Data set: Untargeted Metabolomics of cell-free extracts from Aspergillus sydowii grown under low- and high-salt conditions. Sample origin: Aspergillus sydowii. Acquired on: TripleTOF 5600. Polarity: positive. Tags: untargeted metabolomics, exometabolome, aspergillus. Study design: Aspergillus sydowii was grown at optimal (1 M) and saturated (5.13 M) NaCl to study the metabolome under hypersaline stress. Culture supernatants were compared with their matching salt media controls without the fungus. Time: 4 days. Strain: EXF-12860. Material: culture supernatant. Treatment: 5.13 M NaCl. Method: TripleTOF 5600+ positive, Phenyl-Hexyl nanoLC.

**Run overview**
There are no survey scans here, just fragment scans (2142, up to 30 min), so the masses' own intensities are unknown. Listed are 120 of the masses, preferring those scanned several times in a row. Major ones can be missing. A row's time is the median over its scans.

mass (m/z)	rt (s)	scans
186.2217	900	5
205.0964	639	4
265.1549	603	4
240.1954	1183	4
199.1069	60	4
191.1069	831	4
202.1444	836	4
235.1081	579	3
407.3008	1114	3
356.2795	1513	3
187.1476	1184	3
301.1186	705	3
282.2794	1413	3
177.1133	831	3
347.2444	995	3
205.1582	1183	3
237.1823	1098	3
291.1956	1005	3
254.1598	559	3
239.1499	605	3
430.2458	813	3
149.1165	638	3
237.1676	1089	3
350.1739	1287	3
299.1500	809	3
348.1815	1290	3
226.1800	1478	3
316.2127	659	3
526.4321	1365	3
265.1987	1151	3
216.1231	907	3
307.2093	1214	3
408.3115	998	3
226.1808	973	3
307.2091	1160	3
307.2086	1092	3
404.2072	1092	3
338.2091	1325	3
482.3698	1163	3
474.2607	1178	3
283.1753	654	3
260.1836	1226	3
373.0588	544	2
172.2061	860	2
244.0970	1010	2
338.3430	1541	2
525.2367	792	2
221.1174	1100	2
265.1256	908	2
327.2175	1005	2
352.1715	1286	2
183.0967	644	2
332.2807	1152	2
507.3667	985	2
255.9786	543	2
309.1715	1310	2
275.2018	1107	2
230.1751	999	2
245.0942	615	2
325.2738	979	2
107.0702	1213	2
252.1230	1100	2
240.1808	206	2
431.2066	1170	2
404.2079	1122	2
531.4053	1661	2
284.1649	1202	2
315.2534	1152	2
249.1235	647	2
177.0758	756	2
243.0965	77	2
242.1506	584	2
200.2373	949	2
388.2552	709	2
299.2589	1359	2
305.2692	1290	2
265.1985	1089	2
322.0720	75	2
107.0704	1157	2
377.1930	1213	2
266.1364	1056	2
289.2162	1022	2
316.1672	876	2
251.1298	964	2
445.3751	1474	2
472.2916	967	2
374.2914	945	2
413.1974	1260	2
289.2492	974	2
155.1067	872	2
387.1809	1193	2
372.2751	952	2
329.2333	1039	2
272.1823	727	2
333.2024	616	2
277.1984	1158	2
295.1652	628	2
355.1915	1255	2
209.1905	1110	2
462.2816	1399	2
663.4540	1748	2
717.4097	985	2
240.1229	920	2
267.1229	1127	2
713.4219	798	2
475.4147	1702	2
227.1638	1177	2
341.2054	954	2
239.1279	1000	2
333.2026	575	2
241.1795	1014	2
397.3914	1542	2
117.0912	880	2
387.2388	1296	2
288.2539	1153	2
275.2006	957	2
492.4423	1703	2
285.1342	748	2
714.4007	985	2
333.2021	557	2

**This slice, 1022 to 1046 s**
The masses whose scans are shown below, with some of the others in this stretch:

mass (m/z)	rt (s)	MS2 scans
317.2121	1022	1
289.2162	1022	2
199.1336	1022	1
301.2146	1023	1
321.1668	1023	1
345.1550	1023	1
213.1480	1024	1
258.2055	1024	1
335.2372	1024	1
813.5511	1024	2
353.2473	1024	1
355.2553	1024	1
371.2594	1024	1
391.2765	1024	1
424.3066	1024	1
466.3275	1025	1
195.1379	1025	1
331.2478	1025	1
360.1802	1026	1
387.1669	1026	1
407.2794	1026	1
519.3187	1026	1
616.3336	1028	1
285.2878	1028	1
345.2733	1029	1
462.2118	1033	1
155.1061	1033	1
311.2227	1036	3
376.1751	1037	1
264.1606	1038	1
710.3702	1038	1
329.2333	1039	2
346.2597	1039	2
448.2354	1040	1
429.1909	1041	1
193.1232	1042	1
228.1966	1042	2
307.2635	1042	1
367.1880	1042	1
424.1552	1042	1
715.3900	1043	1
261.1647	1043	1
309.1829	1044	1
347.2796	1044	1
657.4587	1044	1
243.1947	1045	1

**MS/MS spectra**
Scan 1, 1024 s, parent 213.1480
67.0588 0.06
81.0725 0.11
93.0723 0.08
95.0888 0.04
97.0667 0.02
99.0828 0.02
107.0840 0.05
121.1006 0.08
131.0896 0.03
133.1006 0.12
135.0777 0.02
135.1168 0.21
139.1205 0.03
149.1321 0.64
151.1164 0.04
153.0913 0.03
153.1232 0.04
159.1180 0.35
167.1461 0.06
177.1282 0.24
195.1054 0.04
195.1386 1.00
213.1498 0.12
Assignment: Tentative composition C12H21O3+. Estimated probability 0.84.
Peaks:
  121.1006 C9H13+ loss of C3H8O3
  133.1006 C10H13+
  135.1168 C10H15+ loss of C2H6O3
  149.1321 C11H17+ loss of CH2O2 + H2O
  159.1180 C12H15+ loss of 3 H2O
  177.1282 C12H17O+ loss of 2 H2O
  195.1386 C12H19O2+ loss of H2O
  213.1498 C12H21O3+ (precursor)

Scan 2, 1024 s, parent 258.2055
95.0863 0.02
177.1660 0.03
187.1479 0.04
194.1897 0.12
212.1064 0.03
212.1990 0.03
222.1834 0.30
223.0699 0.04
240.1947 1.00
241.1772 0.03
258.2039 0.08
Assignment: The ion is C14H28NO3+. This ion alone may not settle the call. Estimated probability 0.97.
Peaks:
  194.1897 C13H24N+ loss of CH2O2 + H2O
  240.1947 C14H26NO2+ loss of H2O
  258.2039 C14H28NO3+ (precursor)

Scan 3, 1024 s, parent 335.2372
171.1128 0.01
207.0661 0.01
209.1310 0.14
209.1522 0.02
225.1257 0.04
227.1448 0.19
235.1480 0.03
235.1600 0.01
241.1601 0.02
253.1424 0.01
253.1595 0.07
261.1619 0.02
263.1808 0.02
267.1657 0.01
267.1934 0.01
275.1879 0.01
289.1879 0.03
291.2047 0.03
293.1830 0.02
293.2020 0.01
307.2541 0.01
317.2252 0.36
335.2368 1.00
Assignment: Tentative composition C24H31O+. Possibly formed in the source. Estimated probability 0.84.
Peaks:
  227.1448 C16H19O+
  235.1480 C18H19+
  241.1601 C17H21O+ loss of C7H10
  253.1595 C18H21O+ loss of C6H10
  263.1808 C20H23+ loss of C4H8O
  317.2252 C24H29+ loss of H2O
  335.2368 C24H31O+ (precursor)

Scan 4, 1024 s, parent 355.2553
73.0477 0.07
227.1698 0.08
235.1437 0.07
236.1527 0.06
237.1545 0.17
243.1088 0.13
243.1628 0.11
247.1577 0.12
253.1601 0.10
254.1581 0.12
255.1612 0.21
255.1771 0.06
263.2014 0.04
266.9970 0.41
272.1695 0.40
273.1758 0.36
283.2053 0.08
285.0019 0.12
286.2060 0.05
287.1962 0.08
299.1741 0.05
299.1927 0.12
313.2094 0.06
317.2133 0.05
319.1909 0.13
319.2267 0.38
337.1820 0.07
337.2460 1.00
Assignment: Tentative composition C24H33O2+. What was isolated is the M+2 isotope of that ion.

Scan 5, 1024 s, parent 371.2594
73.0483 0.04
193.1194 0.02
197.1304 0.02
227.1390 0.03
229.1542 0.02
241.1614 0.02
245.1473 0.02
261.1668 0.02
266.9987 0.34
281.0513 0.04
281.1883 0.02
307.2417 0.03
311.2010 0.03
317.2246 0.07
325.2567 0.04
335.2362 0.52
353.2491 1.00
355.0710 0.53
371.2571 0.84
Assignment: [M+H-2H2O]+ of C24H38O5; probably 7-Ketodeoxycholic acid, CC(CCC(=O)O)C1CCC2C3C(=O)CC4CC(O)CCC4(C)C3CC(O)C12C or a near isomer. Estimated probability 0.73. Class: Steroids and steroid derivatives.
Candidates for C24H38O5 [M+H-2H2O]+, with the chance of each:
  7-Ketodeoxycholic acid, CC(CCC(=O)O)C1CCC2C3C(=O)CC4CC(O)CCC4(C)C3CC(O)C12C: 0.30
  none of these: 0.70
Peaks:
  335.2362 C24H31O+ loss of 2 H2O
  353.2491 C24H33O2+ loss of H2O
  371.2571 C24H35O3+ (precursor)

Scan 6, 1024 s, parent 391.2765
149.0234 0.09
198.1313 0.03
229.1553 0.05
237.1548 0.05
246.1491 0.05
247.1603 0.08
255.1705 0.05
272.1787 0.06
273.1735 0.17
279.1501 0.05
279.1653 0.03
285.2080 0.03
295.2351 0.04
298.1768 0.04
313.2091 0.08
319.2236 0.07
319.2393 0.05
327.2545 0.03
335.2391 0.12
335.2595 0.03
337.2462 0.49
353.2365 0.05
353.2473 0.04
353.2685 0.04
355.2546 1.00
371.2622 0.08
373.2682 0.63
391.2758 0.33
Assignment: Tentative composition C24H37O4+. What was isolated is the M+2 isotope of that ion.

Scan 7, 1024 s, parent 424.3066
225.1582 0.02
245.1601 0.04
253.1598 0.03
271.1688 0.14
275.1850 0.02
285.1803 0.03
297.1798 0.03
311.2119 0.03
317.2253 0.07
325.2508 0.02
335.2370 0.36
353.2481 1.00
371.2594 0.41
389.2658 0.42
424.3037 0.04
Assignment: Comes out with scan 5, and together they fit one molecule, C24H38O5, as [M+H-2H2O]+ there and [M+NH4]+ here. From this scan alone: Tentatively 3-alpha-7-beta-12-keto, CC(CCC(=O)O)C1CCC2C3C(O)CC4CC(O)CCC4(C)C3CC(=O)C12C or a related isomer (C24H38O5, [M+NH4]+). This ion alone may not settle the call. Estimated probability 0.52.
Peaks:
  335.2370 C24H31O+
  353.2481 C24H33O2+
  371.2594 C24H35O3+ loss of 2 H2O + NH3
  424.3037 C24H42NO5+ (precursor)

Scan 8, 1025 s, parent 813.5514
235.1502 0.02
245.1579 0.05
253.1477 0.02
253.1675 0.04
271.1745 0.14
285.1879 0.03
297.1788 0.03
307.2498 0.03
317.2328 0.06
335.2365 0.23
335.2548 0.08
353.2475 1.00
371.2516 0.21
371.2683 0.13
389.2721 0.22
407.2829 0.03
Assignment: Elutes with scan 5, and the two masses fit one molecule, C24H38O5, as [M+H-2H2O]+ there and [2M+H]+ here. That would make the ion C48H77O10+.
Peaks:
  317.2328 C17H33O5+
  335.2365 C24H31O+
  353.2475 C24H33O2+
  389.2721 C24H37O4+

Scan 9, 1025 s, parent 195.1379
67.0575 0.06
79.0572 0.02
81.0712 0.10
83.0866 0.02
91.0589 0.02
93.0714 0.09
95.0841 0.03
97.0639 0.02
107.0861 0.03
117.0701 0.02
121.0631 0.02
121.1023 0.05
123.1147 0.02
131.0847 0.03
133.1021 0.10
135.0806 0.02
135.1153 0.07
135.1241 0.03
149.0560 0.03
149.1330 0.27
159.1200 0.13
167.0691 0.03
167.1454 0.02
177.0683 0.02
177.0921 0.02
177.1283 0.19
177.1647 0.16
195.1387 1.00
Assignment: C12H19O2+; most likely C12H18O2 as [M+H]+. No structure assigned. Estimated probability 0.81.
Peaks:
  81.0712 C6H9+
  83.0866 C6H11+
  97.0639 C6H9O+ loss of C6H10O
  107.0861 C8H11+ loss of C4H8O2
  117.0701 C9H9+
  121.1023 C9H13+ loss of C3H6O2
  131.0847 C10H11+
  133.1021 C10H13+ loss of C2H6O2
  135.0806 C9H11O+ loss of C3H8O
  149.1330 C11H17+ loss of CH2O2
  177.1283 C12H17O+ loss of H2O
  195.1387 C12H19O2+ (precursor)

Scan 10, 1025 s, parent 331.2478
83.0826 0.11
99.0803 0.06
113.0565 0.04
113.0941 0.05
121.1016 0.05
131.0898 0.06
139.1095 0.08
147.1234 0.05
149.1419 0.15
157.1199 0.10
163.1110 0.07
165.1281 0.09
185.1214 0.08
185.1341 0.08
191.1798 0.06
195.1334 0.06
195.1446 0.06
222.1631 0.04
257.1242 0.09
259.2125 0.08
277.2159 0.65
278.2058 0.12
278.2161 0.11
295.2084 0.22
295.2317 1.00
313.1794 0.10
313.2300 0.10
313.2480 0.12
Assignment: Tentative composition C18H35O5+.

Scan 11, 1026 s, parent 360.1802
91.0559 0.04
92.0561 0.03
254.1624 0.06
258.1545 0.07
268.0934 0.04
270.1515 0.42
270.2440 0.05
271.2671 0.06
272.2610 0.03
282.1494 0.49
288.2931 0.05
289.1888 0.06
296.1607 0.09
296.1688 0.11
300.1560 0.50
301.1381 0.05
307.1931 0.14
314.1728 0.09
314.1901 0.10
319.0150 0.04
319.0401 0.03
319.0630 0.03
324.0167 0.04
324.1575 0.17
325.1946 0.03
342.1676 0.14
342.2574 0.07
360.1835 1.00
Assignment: Tentative composition C20H26NO5+.

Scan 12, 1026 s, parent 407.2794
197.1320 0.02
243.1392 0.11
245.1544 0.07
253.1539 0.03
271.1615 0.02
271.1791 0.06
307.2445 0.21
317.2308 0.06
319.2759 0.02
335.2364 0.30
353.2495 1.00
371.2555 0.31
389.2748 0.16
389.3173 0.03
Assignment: Elutes with scan 5, and the two masses fit one molecule, C24H38O5, as [M+H-2H2O]+ there and [M+H]+ here. Going by this scan only: [M+H]+ of C24H38O5; best candidate, uncertain: 3-alpha-7-beta-12-keto, CC(CCC(=O)O)C1CCC2C3C(O)CC4CC(O)CCC4(C)C3CC(=O)C12C. Estimated probability 0.59. Class: Steroids and steroid derivatives. This scan alone may not settle the call.
Candidates for C24H38O5 [M+H]+, with the chance of each:
  3-alpha-7-beta-12-keto, CC(CCC(=O)O)C1CCC2C3C(O)CC4CC(O)CCC4(C)C3CC(=O)C12C: 0.59
  3alpha,12beta-Dihydroxy-11-oxo-5beta-cholan-24-oic Acid, CC(CCC(=O)O)C1CCC2C3CCC4CC(O)CCC4(C)C3C(=O)C(O)C12C: 0.04
  3alpha,9alpha-Dihydroxy-11-oxo-5beta-cholan-24-oic Acid, CC(CCC(=O)O)C1CCC2C3CCC4CC(O)CCC4(C)C3(O)C(=O)CC12C: 0.03
  CC(CCC(=O)O)C1CCC2C3C(O)C(=O)C4CC(O)CCC4(C)C3CCC12C: 0.03
  none of these: 0.31
Peaks:
  245.1544 C16H21O2+
  307.2445 C23H31+
  317.2308 C17H33O5+ loss of C7H6
  335.2364 C24H31O+
  353.2495 C24H33O2+ loss of 3 H2O

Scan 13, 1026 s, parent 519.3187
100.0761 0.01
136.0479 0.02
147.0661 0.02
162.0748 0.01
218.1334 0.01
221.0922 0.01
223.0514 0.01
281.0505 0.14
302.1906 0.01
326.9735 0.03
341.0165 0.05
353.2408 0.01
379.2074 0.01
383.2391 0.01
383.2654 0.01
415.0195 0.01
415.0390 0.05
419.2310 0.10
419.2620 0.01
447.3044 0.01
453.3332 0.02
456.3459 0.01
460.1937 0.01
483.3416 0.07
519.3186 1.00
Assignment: Likely siloxane background ion. This scan alone may not settle the call. Estimated probability 0.88.

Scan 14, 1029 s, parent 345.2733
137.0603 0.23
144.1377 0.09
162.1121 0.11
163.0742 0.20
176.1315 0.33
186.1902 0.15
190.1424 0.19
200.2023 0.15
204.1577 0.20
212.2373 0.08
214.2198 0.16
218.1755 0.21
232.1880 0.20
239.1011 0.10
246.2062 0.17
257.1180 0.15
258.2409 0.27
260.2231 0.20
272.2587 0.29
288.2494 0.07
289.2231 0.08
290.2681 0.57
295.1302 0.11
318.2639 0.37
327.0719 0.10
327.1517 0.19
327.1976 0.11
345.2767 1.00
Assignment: Neutral losses: HCN to 318.2639. Formula: undetermined. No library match.

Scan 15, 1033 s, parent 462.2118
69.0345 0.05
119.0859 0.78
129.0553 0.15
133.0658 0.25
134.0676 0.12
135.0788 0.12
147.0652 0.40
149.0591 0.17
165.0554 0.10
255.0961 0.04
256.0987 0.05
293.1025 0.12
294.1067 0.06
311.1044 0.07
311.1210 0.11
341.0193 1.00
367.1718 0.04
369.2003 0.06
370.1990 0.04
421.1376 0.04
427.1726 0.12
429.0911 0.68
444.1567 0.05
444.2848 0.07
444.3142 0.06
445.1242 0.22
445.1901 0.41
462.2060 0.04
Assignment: Neutral losses: H2O + NH3 to 427.1726. Low-mass fragments fit 119.0859 C9H11+. Formula: undetermined. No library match.

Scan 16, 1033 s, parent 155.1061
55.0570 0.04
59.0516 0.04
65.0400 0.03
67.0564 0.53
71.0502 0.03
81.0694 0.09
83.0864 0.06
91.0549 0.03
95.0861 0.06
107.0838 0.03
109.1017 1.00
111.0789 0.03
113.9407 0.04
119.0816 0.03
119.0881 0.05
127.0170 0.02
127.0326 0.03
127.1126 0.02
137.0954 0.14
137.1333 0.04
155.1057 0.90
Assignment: C9H15O2+; most likely C9H14O2 as [M+H]+. No structure assigned. This scan alone may not settle the call. Estimated probability 0.78.
Peaks:
  81.0694 C6H9+ loss of C3H6O2
  83.0864 C6H11+ loss of C3H4O2
  95.0861 C7H11+ loss of C2H4O2
  109.1017 C8H13+ loss of CH2O2
  137.0954 C9H13O+ loss of H2O
  155.1057 C9H15O2+ (precursor)

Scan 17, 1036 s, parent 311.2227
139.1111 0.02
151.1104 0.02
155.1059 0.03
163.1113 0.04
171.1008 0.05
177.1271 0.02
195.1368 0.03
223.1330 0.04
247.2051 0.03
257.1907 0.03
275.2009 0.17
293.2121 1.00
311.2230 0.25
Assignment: The ion is C18H31O4+. Estimated probability 0.98.
Peaks:
  163.1113 C11H15O+
  171.1008 C9H15O3+
  275.2009 C18H27O2+ loss of 2 H2O
  293.2121 C18H29O3+ loss of H2O
  311.2230 C18H31O4+ (precursor)

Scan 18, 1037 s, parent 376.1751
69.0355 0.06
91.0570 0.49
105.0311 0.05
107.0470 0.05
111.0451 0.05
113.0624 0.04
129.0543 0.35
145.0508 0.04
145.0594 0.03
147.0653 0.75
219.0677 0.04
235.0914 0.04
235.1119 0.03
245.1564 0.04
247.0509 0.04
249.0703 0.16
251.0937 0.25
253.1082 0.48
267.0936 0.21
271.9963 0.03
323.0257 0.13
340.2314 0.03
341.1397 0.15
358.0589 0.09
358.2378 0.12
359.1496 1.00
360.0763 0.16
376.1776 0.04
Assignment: C20H26NO6+; most likely C20H22O6 as [M+NH4]+. No structure assigned. Estimated probability 0.97.
Candidates for C20H22O6 [M+NH4]+, with the chance of each:
  OCC(O)C1OC(c2ccccc2)OC2COC(c3ccccc3)OC21: 0.16
  OCC1OC(c2ccccc2)OC2COC(c3ccccc3)OC2C1O: 0.06
  OCC1OC(c2ccccc2)OCC2OC(c3ccccc3)OC2C1O: 0.05
  OC1COC(c2ccccc2)OCC2OC(c3ccccc3)OC2C1O: 0.05
  OCC1OC(c2ccccc2)OC2C(CO)OC(c3ccccc3)OC12: 0.04
  none of these: 0.64
Peaks:
  111.0451 C6H7O2+
  129.0543 C6H9O3+
  147.0653 C6H11O4+
  251.0937 C13H15O5+
  253.1082 C13H17O5+
  341.1397 C20H21O5+ loss of H2O + NH3
  359.1496 C20H23O6+ loss of NH3
  376.1776 C20H26NO6+ (precursor)

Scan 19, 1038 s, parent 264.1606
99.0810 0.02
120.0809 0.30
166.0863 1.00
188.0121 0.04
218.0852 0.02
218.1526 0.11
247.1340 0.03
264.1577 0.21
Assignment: [M+H]+ of C15H21NO3. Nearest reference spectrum Phe-C6:0, CCCCCC(=O)NC(Cc1ccccc1)C(=O)O; the fit is partial, so an isomer is as likely.
Peaks:
  99.0810 C6H11O+
  120.0809 C8H10N+
  166.0863 C9H12NO2+ loss of C6H10O
  264.1577 C15H22NO3+ (precursor)

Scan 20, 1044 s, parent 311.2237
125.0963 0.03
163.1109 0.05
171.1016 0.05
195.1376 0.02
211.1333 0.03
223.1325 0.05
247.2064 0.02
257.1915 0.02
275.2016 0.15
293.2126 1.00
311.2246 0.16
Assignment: The ion is C18H31O4+. Estimated probability 0.98.
Peaks:
  171.1016 C9H15O3+
  223.1325 C13H19O3+ loss of C5H12O
  275.2016 C18H27O2+ loss of 2 H2O
  293.2126 C18H29O3+ loss of H2O
  311.2246 C18H31O4+ (precursor)

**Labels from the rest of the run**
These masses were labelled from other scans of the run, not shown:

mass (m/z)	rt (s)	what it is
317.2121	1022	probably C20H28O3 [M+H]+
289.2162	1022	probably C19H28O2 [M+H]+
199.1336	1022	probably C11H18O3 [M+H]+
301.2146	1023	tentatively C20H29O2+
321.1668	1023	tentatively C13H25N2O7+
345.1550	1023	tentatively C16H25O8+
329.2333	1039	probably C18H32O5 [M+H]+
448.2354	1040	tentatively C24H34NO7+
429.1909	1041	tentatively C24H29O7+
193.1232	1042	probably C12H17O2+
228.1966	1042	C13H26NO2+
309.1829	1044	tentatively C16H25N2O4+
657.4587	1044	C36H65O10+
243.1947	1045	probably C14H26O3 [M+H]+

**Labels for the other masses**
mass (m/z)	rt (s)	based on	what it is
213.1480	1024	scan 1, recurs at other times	tentatively C12H21O3+ (perhaps background, or a peak's tail)
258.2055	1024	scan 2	probably C14H28NO3+
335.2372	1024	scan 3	tentatively C24H31O+
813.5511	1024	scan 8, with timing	probably [2M+H]+ of the molecule that gives 371.2594 (likely 7-Ketodeoxycholic acid or an isomer)
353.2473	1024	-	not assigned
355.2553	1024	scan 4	perhaps an isotope peak of C24H33O2+
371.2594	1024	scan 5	likely 7-Ketodeoxycholic acid or an isomer, C24H38O5 [M+H-2H2O]+
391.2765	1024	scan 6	perhaps an isotope peak of C24H37O4+
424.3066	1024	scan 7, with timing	tentatively 3-alpha-7-beta-12-keto or an isomer, C24H38O5 [M+NH4]+, though it may just be [M+NH4]+ of the molecule that gives 371.2594 (likely 7-Ketodeoxycholic acid or an isomer)
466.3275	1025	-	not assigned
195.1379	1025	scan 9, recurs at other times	probably C12H18O2 [M+H]+ (perhaps background, or a peak's tail)
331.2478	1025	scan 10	tentatively C18H35O5+
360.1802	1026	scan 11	tentatively C20H26NO5+
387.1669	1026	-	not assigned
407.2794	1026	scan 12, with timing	tentatively 3-alpha-7-beta-12-keto, C24H38O5 [M+H]+, though it may just be [M+H]+ of the molecule that gives 371.2594 (likely 7-Ketodeoxycholic acid or an isomer)
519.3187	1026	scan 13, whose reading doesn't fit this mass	not assigned
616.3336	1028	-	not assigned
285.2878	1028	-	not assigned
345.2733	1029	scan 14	not assigned
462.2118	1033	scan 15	not assigned
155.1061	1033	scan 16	probably C9H14O2 [M+H]+
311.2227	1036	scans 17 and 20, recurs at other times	C18H31O4+ (perhaps background, or a peak's tail)
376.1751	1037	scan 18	probably C20H22O6 [M+NH4]+
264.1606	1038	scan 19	tentatively Phe-C6:0 or an isomer, C15H21NO3 [M+H]+
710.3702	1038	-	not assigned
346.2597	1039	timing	probably [M+NH4]+ of the molecule that gives 329.2333 (C18H32O5)
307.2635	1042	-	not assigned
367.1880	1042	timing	probably [M+K]+ of the molecule that gives 329.2333 (C18H32O5)
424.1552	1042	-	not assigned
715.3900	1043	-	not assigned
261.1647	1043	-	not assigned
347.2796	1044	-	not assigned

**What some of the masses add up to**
- At 1024 s, 2 masses probably come from one molecule, likely 7-Ketodeoxycholic acid or an isomer (C24H38O5): 371.2594 [M+H-2H2O]+ and 813.5511 [2M+H]+.
- At 1039 s, 3 masses probably come from one molecule, C18H32O5: 329.2333 [M+H]+, 346.2597 [M+NH4]+ and 367.1880 [M+K]+.